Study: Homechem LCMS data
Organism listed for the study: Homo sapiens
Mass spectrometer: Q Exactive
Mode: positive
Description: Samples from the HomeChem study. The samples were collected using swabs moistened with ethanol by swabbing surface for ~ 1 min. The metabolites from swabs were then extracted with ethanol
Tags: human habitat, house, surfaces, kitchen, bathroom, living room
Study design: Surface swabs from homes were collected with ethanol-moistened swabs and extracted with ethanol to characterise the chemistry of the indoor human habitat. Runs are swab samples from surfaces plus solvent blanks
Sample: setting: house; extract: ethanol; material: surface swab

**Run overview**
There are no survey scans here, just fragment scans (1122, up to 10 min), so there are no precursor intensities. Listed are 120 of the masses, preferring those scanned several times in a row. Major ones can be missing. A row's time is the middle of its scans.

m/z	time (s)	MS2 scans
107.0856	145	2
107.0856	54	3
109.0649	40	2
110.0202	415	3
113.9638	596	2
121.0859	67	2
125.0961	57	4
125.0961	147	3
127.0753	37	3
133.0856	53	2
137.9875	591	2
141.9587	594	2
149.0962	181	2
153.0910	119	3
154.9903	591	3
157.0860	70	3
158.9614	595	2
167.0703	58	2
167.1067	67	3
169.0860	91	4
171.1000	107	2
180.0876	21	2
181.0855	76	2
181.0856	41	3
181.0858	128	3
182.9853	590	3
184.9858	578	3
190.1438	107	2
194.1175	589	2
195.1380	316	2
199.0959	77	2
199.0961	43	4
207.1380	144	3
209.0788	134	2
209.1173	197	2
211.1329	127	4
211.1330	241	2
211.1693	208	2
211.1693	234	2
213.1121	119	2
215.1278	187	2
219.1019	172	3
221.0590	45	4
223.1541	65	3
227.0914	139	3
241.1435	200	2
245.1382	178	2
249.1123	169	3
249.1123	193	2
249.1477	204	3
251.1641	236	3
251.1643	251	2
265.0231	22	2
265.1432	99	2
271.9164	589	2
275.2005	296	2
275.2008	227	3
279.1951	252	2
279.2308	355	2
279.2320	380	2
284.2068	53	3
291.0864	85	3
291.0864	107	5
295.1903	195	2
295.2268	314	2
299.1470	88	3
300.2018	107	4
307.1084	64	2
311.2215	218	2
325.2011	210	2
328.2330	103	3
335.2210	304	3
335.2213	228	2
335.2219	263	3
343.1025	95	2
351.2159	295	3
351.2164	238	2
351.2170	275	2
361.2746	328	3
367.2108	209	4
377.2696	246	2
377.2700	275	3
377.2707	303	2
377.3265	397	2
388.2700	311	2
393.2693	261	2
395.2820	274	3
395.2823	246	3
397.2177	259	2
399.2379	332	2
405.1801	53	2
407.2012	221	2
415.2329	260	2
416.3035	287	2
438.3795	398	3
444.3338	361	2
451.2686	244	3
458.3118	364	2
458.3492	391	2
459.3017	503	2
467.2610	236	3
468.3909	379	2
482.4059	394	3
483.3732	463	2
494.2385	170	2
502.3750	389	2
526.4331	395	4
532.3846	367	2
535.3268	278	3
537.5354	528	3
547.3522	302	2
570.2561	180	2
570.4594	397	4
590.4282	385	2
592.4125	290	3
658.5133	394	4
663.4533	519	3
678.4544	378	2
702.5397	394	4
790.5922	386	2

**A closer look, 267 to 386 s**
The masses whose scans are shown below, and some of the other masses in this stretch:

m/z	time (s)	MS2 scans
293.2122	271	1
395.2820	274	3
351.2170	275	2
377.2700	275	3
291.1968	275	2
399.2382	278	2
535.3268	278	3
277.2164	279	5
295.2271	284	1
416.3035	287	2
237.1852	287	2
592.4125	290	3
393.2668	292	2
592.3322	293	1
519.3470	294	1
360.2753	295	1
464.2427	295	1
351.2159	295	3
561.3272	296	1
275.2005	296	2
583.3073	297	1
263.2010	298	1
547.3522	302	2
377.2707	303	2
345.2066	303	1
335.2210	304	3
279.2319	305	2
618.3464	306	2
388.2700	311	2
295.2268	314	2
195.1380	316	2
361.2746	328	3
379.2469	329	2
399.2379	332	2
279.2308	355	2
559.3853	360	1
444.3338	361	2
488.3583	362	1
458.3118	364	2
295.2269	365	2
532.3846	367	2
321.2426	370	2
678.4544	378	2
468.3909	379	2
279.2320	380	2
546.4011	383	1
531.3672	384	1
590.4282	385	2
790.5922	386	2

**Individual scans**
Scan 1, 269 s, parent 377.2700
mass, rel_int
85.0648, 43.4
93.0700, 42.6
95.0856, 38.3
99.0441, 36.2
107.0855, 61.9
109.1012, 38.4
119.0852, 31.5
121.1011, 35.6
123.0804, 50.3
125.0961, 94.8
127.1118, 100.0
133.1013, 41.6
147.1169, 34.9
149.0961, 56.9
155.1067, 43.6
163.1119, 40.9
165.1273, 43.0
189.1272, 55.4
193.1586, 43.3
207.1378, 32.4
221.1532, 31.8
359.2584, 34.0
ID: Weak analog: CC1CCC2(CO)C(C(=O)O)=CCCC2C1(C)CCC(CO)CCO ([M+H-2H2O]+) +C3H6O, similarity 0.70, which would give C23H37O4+. Candidate ion formulas, none certain: C23H37O4+ 0.84. If C23H37O4+: peaks explained: 359.2584 C23H35O3+, 221.1532 C14H21O2+, 207.1378 C13H19O2+, 193.1586 C13H21O+, 189.1272 C13H17O+, 165.1273 C11H17O+, 163.1119 C11H15O+, 155.1067 C9H15O2+, 149.0961 C10H13O+, 147.1169 C11H15+, 133.1013 C10H13+, 127.1118 C8H15O+, 125.0961 C8H13O+, 123.0804 C8H11O+, 121.1011 C9H13+, 119.0852 C9H11+, 109.1012 C8H13+, 107.0855 C8H11+, 99.0441 C5H7O2+, 95.0856 C7H11+, 93.0700 C7H9+, 85.0648 C5H9O+. Precursor loses H2O to 359.2584.

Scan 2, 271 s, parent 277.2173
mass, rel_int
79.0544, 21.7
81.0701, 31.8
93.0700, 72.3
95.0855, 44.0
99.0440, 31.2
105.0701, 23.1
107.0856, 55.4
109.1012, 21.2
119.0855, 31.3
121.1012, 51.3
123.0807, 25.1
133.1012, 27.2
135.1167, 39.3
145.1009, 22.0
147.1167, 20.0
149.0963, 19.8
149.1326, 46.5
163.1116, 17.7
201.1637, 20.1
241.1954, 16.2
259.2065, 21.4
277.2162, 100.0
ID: Ion formula probably C18H29O2+. A better scan would help confirm this. Estimated probability 0.86.
Assigned peaks:
  79.0544 = C6H7+ loss of C12H22O2
  81.0701 = C6H9+ loss of C12H20O2
  93.0700 = C7H9+ loss of C11H20O2
  95.0855 = C7H11+ loss of C11H18O2
  99.0440 = C5H7O2+ loss of C13H22
  105.0701 = C8H9+ loss of C10H20O2
  107.0856 = C8H11+ loss of C10H18O2
  109.1012 = C8H13+ loss of C10H16O2
  119.0855 = C9H11+ loss of C9H18O2
  121.1012 = C9H13+ loss of C9H16O2
  123.0807 = C8H11O+ loss of C10H18O
  133.1012 = C10H13+ loss of C8H16O2
  135.1167 = C10H15+ loss of C8H14O2
  145.1009 = C11H13+ loss of C7H16O2
  147.1167 = C11H15+ loss of C7H14O2
  149.0963 = C10H13O+ loss of C8H16O
  149.1326 = C11H17+ loss of C7H12O2
  163.1116 = C11H15O+ loss of C7H14O
  201.1637 = C15H21+ loss of C3H8O2
  241.1954 = C18H25+ loss of 2 H2O
  259.2065 = C18H27O+ loss of H2O
  277.2162 = C18H29O2+ (precursor)

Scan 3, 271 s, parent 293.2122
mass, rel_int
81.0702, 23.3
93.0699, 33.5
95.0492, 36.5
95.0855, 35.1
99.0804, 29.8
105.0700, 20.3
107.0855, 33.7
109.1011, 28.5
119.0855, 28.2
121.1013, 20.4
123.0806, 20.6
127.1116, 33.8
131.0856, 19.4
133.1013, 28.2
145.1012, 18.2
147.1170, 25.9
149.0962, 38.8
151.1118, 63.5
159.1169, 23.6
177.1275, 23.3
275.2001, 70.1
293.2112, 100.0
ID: Composition C18H29O3+; not identified further. A better scan would help confirm this. Estimated probability 0.95.
Assigned peaks:
  81.0702 = C6H9+
  93.0699 = C7H9+
  95.0492 = C6H7O+ loss of C12H22O2
  95.0855 = C7H11+ loss of C11H18O3
  99.0804 = C6H11O+ loss of C12H18O2
  105.0700 = C8H9+ loss of C10H20O3
  107.0855 = C8H11+ loss of C10H18O3
  109.1011 = C8H13+ loss of C10H16O3
  119.0855 = C9H11+ loss of C9H18O3
  121.1013 = C9H13+ loss of C9H16O3
  123.0806 = C8H11O+ loss of C10H18O2
  127.1116 = C8H15O+ loss of C10H14O2
  131.0856 = C10H11+ loss of C8H18O3
  133.1013 = C10H13+ loss of C8H16O3
  145.1012 = C11H13+ loss of C7H16O3
  147.1170 = C11H15+ loss of C7H14O3
  149.0962 = C10H13O+ loss of C8H16O2
  151.1118 = C10H15O+ loss of C8H14O2
  159.1169 = C12H15+ loss of C6H14O3
  177.1275 = C12H17O+ loss of C6H12O2
  275.2001 = C18H27O2+ loss of H2O
  293.2112 = C18H29O3+ (precursor)

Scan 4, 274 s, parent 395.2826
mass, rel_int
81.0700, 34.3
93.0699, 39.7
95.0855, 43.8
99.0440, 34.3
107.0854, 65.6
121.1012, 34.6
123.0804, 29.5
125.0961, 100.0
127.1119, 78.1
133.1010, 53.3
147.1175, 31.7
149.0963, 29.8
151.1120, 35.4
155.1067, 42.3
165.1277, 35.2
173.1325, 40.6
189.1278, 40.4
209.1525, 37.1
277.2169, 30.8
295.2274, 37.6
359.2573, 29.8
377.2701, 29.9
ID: Candidate ion formulas, none certain: C20H43O5S+ 0.23; C22H40N2O2P+ 0.10. Fragments with one fitting formula: 173.1325 C13H17+, 165.1277 C11H17O+, 155.1067 C9H15O2+, 151.1120 C10H15O+, 149.0963 C10H13O+, 133.1010 C10H13+, 127.1119 C8H15O+, 125.0961 C8H13O+, 123.0804 C8H11O+, 121.1012 C9H13+, 107.0854 C8H11+, 99.0440 C5H7O2+, 95.0855 C7H11+, 93.0699 C7H9+, 81.0700 C6H9+.

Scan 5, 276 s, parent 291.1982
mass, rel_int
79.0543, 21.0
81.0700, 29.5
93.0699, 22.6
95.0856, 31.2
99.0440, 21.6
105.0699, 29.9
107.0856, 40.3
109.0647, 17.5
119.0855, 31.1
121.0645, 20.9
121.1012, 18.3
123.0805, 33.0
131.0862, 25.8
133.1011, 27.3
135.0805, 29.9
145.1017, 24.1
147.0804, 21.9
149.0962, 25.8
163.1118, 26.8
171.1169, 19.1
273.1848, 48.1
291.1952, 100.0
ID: Ion formula probably C18H27O3+. Estimated probability 0.80.
Assigned peaks:
  79.0543 = C6H7+
  81.0700 = C6H9+
  93.0699 = C7H9+ loss of C11H18O3
  95.0856 = C7H11+ loss of C11H16O3
  99.0440 = C5H7O2+ loss of C13H20O
  105.0699 = C8H9+ loss of C10H18O3
  107.0856 = C8H11+ loss of C10H16O3
  109.0647 = C7H9O+ loss of C11H18O2
  119.0855 = C9H11+ loss of C9H16O3
  121.0645 = C8H9O+ loss of C10H18O2
  121.1012 = C9H13+ loss of C9H14O3
  123.0805 = C8H11O+ loss of C10H16O2
  131.0862 = C10H11+ loss of C8H16O3
  133.1011 = C10H13+ loss of C8H14O3
  135.0805 = C9H11O+ loss of C9H16O2
  145.1017 = C11H13+ loss of C7H14O3
  147.0804 = C10H11O+ loss of C8H16O2
  149.0962 = C10H13O+ loss of C8H14O2
  163.1118 = C11H15O+ loss of C7H12O2
  171.1169 = C13H15+ loss of C5H12O3
  273.1848 = C18H25O2+ loss of H2O
  291.1952 = C18H27O3+ (precursor)

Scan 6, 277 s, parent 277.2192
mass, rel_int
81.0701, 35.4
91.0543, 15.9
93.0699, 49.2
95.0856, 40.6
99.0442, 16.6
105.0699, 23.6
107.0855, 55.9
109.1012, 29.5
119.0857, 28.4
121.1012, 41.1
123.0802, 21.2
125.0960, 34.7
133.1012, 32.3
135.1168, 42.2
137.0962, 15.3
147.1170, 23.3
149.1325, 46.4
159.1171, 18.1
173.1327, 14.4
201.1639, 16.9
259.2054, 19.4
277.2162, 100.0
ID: Ion formula probably C18H29O2+. Estimated probability 0.80.
Assigned peaks:
  81.0701 = C6H9+ loss of C12H20O2
  91.0543 = C7H7+ loss of C11H22O2
  93.0699 = C7H9+ loss of C11H20O2
  95.0856 = C7H11+ loss of C11H18O2
  99.0442 = C5H7O2+ loss of C13H22
  105.0699 = C8H9+ loss of C10H20O2
  107.0855 = C8H11+ loss of C10H18O2
  109.1012 = C8H13+ loss of C10H16O2
  119.0857 = C9H11+ loss of C9H18O2
  121.1012 = C9H13+ loss of C9H16O2
  123.0802 = C8H11O+ loss of C10H18O
  125.0960 = C8H13O+ loss of C10H16O
  133.1012 = C10H13+ loss of C8H16O2
  135.1168 = C10H15+ loss of C8H14O2
  137.0962 = C9H13O+ loss of C9H16O
  147.1170 = C11H15+ loss of C7H14O2
  149.1325 = C11H17+ loss of C7H12O2
  159.1171 = C12H15+ loss of C6H14O2
  173.1327 = C13H17+ loss of C5H12O2
  201.1639 = C15H21+ loss of C3H8O2
  259.2054 = C18H27O+ loss of H2O
  277.2162 = C18H29O2+ (precursor)

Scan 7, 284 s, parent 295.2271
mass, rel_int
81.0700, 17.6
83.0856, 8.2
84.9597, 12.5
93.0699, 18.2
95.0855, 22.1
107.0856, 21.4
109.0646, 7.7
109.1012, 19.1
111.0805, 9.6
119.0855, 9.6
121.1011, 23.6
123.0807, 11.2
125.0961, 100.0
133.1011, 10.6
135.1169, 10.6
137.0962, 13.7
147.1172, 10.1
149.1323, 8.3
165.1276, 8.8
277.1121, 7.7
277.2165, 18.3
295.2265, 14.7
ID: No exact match. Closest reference: 8-[3-oxo-2-[(E)-pent-2-enyl]cyclopenten-1-yl]octanoic acid, CCC=CCC1=C(CCCCCCCC(=O)O)CCC1=O ([M+H]+ 293.2111), shifted by +2.0157 (+H2). Ion C18H31O3+, neutral C18H30O3. The scaffold is a hypothesis.
Assigned peaks:
  81.0700 = C6H9+
  83.0856 = C6H11+
  93.0699 = C7H9+
  95.0855 = C7H11+
  107.0856 = C8H11+ loss of C10H20O3
  109.0646 = C7H9O+ loss of C11H22O2
  109.1012 = C8H13+ loss of C10H18O3
  111.0805 = C7H11O+ loss of C11H20O2
  119.0855 = C9H11+ loss of C9H20O3
  121.1011 = C9H13+ loss of C9H18O3
  123.0807 = C8H11O+ loss of C10H20O2
  125.0961 = C8H13O+ loss of C10H18O2
  133.1011 = C10H13+ loss of C8H18O3
  135.1169 = C10H15+ loss of C8H16O3
  137.0962 = C9H13O+ loss of C9H18O2
  147.1172 = C11H15+ loss of C7H16O3
  149.1323 = C11H17+ loss of C7H14O3
  165.1276 = C11H17O+ loss of C7H14O2
  277.2165 = C18H29O2+ loss of H2O
  295.2265 = C18H31O3+ (precursor)

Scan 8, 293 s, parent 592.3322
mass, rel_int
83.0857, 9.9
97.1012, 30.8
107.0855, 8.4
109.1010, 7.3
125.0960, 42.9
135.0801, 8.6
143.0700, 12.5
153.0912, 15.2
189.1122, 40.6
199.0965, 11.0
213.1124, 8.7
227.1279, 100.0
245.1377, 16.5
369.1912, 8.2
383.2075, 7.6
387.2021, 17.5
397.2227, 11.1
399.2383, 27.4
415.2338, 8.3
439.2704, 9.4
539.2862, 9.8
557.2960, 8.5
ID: Ion formula probably C28H50NO12+.
Assigned peaks:
  83.0857 = C6H11+
  97.1012 = C7H13+
  107.0855 = C8H11+
  109.1010 = C8H13+
  125.0960 = C8H13O+
  135.0801 = C9H11O+
  143.0700 = C7H11O3+
  153.0912 = C9H13O2+
  189.1122 = C9H17O4+
  199.0965 = C10H15O4+
  213.1124 = C11H17O4+
  227.1279 = C12H19O4+
  245.1377 = C12H21O5+
  369.1912 = C19H29O7+
  383.2075 = C20H31O7+
  387.2021 = C19H31O8+
  397.2227 = C21H33O7+ loss of C7H17NO5
  399.2383 = C21H35O7+ loss of C7H15NO5
  415.2338 = C21H35O8+ loss of C7H15NO4
  439.2704 = C24H39O7+ loss of C4H11NO5
  539.2862 = C28H43O10+ loss of 2 H2O + NH3
  557.2960 = C28H45O11+ loss of H2O + NH3

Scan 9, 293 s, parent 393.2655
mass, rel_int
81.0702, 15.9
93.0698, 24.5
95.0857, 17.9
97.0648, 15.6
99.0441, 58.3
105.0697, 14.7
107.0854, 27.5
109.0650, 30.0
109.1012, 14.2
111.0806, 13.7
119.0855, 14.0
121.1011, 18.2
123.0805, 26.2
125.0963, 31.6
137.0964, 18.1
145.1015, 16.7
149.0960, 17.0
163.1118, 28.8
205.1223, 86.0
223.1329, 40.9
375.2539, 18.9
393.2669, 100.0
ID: Precursor loses H2O to 375.2539. Fragments with one fitting formula: 163.1118 C11H15O+, 149.0960 C10H13O+, 145.1015 C11H13+, 137.0964 C9H13O+, 125.0963 C8H13O+, 123.0805 C8H11O+, 121.1011 C9H13+, 119.0855 C9H11+, 111.0806 C7H11O+, 109.1012 C8H13+, 109.0650 C7H9O+, 107.0854 C8H11+, 105.0697 C8H9+, 99.0441 C5H7O2+, 97.0648 C6H9O+, 95.0857 C7H11+, 93.0698 C7H9+, 81.0702 C6H9+.

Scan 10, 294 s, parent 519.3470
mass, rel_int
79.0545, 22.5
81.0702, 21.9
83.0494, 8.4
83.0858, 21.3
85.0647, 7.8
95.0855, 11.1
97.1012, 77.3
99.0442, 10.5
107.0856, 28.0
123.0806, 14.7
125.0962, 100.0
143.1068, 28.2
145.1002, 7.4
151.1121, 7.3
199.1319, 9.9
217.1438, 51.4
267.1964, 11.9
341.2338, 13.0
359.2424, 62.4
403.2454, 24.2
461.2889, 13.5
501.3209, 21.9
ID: Fragments with one fitting formula: 151.1121 C10H15O+, 143.1068 C8H15O2+, 125.0962 C8H13O+, 123.0806 C8H11O+, 107.0856 C8H11+, 99.0442 C5H7O2+, 97.1012 C7H13+, 95.0855 C7H11+, 85.0647 C5H9O+, 83.0858 C6H11+, 83.0494 C5H7O+, 81.0702 C6H9+, 79.0545 C6H7+.

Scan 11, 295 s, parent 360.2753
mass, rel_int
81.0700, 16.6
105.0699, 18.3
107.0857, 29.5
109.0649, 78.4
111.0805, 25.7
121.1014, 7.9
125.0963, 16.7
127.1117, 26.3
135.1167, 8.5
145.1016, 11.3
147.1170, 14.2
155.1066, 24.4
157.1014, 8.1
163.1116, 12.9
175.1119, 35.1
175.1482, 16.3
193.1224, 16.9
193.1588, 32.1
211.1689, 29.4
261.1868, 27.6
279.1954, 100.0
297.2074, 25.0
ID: Candidate ion formulas, none certain: C19H38NO5+ 0.58. If C19H38NO5+: fragments: 279.1954 C17H27O3+, 211.1689 C13H23O2+, 193.1588 C13H21O+, 193.1224 C12H17O2+, 175.1482 C13H19+, 175.1119 C12H15O+, 163.1116 C11H15O+, 157.1014 C12H13+, 155.1066 C9H15O2+, 147.1170 C11H15+, 145.1016 C11H13+, 135.1167 C10H15+, 127.1117 C8H15O+, 125.0963 C8H13O+, 121.1014 C9H13+, 111.0805 C7H11O+, 109.0649 C7H9O+, 107.0857 C8H11+, 105.0699 C8H9+, 81.0700 C6H9+.

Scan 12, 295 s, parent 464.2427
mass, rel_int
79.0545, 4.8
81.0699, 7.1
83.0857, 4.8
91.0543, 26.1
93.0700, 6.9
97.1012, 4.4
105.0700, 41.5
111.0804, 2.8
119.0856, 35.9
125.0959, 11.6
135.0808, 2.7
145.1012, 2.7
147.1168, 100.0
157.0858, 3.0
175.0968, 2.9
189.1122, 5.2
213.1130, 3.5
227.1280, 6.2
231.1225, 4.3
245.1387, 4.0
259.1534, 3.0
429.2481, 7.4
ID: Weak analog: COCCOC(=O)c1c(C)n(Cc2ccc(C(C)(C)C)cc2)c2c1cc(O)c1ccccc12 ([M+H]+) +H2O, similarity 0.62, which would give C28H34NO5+. Candidate ion formulas, none certain: C28H34NO5+ 0.72; C20H38N3O7S+ 0.11. If right, neutral C28H33NO5, [M+H]+. If C28H34NO5+: peaks explained: 231.1225 C11H19O5+, 227.1280 C12H19O4+, 189.1122 C9H17O4+, 147.1168 C11H15+, 125.0959 C8H13O+, 119.0856 C9H11+, 105.0700 C8H9+, 97.1012 C7H13+, 93.0700 C7H9+, 91.0543 C7H7+, 83.0857 C6H11+, 81.0699 C6H9+, 79.0545 C6H7+.

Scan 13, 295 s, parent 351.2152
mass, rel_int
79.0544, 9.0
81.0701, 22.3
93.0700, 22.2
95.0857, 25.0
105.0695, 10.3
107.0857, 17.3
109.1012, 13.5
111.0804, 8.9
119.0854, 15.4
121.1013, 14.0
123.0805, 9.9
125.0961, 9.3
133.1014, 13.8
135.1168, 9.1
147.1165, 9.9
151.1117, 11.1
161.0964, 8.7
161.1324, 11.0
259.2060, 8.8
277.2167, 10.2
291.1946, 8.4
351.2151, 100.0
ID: Ion formula probably C18H32NaO5+. Estimated probability 0.58.
Assigned peaks:
  79.0544 = C6H7+
  81.0701 = C6H9+
  93.0700 = C7H9+
  95.0857 = C7H11+
  105.0695 = C8H9+
  107.0857 = C8H11+
  109.1012 = C8H13+
  111.0804 = C7H11O+
  119.0854 = C9H11+
  121.1013 = C9H13+
  123.0805 = C8H11O+
  125.0961 = C8H13O+
  133.1014 = C10H13+
  135.1168 = C10H15+
  147.1165 = C11H15+
  151.1117 = C10H15O+
  161.0964 = C11H13O+
  161.1324 = C12H17+
  259.2060 = C18H27O+
  277.2167 = C18H29O2+
  291.1946 = C18H27O3+
  351.2151 = C18H32NaO5+ (precursor)

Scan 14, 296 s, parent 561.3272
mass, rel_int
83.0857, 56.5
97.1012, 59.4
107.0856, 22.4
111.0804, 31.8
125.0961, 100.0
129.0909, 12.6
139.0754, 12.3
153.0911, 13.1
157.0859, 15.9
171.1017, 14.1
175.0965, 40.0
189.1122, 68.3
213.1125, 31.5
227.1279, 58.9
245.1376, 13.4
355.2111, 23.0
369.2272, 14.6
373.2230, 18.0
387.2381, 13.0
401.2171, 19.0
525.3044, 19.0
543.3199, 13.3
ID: Ion formula probably C28H49O11+.
Assigned peaks:
  83.0857 = C6H11+
  97.1012 = C7H13+
  107.0856 = C8H11+
  111.0804 = C7H11O+
  125.0961 = C8H13O+
  129.0909 = C7H13O2+
  139.0754 = C8H11O2+
  153.0911 = C9H13O2+
  157.0859 = C8H13O3+
  171.1017 = C9H15O3+
  175.0965 = C8H15O4+
  189.1122 = C9H17O4+
  213.1125 = C11H17O4+
  227.1279 = C12H19O4+
  245.1376 = C12H21O5+
  355.2111 = C19H31O6+
  369.2272 = C20H33O6+ loss of C8H16O5
  373.2230 = C19H33O7+ loss of C9H16O4
  387.2381 = C20H35O7+ loss of C8H14O4
  401.2171 = C20H33O8+ loss of C8H16O3
  525.3044 = C28H45O9+ loss of 2 H2O

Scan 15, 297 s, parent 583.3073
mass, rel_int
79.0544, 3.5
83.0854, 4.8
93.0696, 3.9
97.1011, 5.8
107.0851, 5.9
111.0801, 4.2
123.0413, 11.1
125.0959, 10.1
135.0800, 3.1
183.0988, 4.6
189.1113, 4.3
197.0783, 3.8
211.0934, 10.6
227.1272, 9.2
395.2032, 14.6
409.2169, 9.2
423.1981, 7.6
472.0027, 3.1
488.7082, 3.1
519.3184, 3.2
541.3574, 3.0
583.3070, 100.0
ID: Ion formula probably C28H48NaO11+. Estimated probability 0.57.
Assigned peaks:
  79.0544 = C6H7+
  83.0854 = C6H11+
  93.0696 = C7H9+
  97.1011 = C7H13+
  107.0851 = C8H11+
  111.0801 = C7H11O+
  123.0413 = C5H8NaO2+
  125.0959 = C8H13O+
  135.0800 = C9H11O+
  183.0988 = C8H16NaO3+
  189.1113 = C9H17O4+
  197.0783 = C8H14NaO4+
  211.0934 = C9H16NaO4+
  227.1272 = C12H19O4+
  395.2032 = C19H32NaO7+ loss of C9H16O4
  423.1981 = C20H32NaO8+ loss of C8H16O3
  519.3184 = C26H47O10+ loss of C2HNaO
  583.3070 = C28H48NaO11+ (precursor)

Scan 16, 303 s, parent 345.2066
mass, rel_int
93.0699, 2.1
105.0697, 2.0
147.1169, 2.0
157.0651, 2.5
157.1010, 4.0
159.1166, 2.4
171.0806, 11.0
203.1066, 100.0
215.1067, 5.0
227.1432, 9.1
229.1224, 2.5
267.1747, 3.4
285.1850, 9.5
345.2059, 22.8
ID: Composition C21H29O4+; not identified further. Estimated probability 1.00. Likely class: Prenol lipids.
Assigned peaks:
  171.0806 = C12H11O+ loss of C9H18O3
  203.1066 = C13H15O2+ loss of C8H14O2
  215.1067 = C14H15O2+ loss of C7H14O2
  227.1432 = C16H19O+ loss of C5H10O3
  285.1850 = C19H25O2+ loss of C2H4O2
  345.2059 = C21H29O4+ (precursor)

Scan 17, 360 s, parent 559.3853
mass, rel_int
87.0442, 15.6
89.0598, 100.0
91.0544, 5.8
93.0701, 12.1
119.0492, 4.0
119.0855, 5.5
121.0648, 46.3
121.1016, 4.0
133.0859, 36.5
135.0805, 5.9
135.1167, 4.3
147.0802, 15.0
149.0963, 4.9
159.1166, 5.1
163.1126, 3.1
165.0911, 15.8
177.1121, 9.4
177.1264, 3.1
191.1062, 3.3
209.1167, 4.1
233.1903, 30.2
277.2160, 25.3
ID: [M+H]+ of C30H54O9; best candidate, uncertain: Anapoe-X-114, CC(C)(C)CC(C)(C)c1ccc(OCCOCCOCCOCCOCCOCCOCCOCCO)cc1. Estimated probability 0.68. Likely class: Benzene and substituted derivatives.
Possible structures for C30H54O9 [M+H]+ (probability):
  Anapoe-X-114, CC(C)(C)CC(C)(C)c1ccc(OCCOCCOCCOCCOCCOCCOCCOCCO)cc1, p=0.68
  not listed, p=0.32
Assigned peaks:
  87.0442 = C4H7O2+
  89.0598 = C4H9O2+
  91.0544 = C7H7+
  93.0701 = C7H9+
  119.0492 = C8H7O+
  119.0855 = C9H11+
  121.0648 = C8H9O+
  133.0859 = C6H13O3+
  135.0805 = C9H11O+
  135.1167 = C10H15+
  147.0802 = C10H11O+
  149.0963 = C10H13O+
  159.1166 = C12H15+
  165.0911 = C10H13O2+
  177.1121 = C8H17O4+
  209.1167 = C12H17O3+
  233.1903 = C16H25O+
  277.2160 = C18H29O2+

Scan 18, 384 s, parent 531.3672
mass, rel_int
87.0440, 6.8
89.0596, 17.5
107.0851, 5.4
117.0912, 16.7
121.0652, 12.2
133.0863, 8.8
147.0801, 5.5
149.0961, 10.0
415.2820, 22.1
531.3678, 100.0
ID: Fragments with one fitting formula: 149.0961 C10H13O+, 133.0863 C6H13O3+, 121.0652 C8H9O+, 117.0912 C6H13O2+, 107.0851 C8H11+, 89.0596 C4H9O2+, 87.0440 C4H7O2+. Commonly read as 133.0863 (polyethylene glycol unit), 89.0596 (polyethylene glycol unit), though other structures fit.

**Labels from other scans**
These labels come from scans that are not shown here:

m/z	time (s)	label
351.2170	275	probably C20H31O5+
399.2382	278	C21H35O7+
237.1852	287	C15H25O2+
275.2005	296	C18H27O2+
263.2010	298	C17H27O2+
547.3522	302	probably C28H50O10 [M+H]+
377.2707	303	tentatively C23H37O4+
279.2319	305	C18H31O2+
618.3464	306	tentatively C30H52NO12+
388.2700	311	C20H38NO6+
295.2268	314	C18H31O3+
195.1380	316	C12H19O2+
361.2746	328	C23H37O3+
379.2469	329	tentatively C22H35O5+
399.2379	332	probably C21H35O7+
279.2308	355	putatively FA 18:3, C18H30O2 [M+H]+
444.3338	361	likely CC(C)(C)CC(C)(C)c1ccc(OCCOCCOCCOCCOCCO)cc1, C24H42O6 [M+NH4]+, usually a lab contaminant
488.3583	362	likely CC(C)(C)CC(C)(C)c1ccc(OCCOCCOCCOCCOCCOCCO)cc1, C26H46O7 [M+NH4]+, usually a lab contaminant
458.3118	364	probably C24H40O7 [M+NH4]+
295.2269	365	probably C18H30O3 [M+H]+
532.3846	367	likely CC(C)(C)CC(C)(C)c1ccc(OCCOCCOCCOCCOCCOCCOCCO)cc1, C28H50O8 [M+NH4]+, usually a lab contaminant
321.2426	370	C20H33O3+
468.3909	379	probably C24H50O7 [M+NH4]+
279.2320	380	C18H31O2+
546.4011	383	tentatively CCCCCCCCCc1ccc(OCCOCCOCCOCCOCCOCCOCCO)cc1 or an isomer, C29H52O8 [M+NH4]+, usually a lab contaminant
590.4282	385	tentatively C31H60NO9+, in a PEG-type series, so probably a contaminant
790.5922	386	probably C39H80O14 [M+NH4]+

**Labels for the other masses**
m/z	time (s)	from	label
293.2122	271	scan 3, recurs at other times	probably C18H29O3+ (perhaps background, or a peak's tail)
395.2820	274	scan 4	unknown
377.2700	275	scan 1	unknown
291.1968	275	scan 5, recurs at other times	tentatively C18H27O3+ (perhaps background, or a peak's tail)
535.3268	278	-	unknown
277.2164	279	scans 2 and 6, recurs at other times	tentatively C18H29O2+ (perhaps background, or a peak's tail)
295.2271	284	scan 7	probably C18H30O3 [M+H]+
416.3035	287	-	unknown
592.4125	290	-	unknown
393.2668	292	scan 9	unknown
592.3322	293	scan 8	tentatively C28H50NO12+
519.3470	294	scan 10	unknown
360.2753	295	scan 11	unknown
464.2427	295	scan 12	unknown
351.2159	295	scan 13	tentatively C18H32NaO5+
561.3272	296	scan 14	tentatively C28H49O11+
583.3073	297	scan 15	tentatively C28H48NaO11+
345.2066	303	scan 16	C21H29O4+
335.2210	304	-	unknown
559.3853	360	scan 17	tentatively Anapoe-X-114, C30H54O9 [M+H]+, usually a lab contaminant
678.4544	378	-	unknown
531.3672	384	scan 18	unknown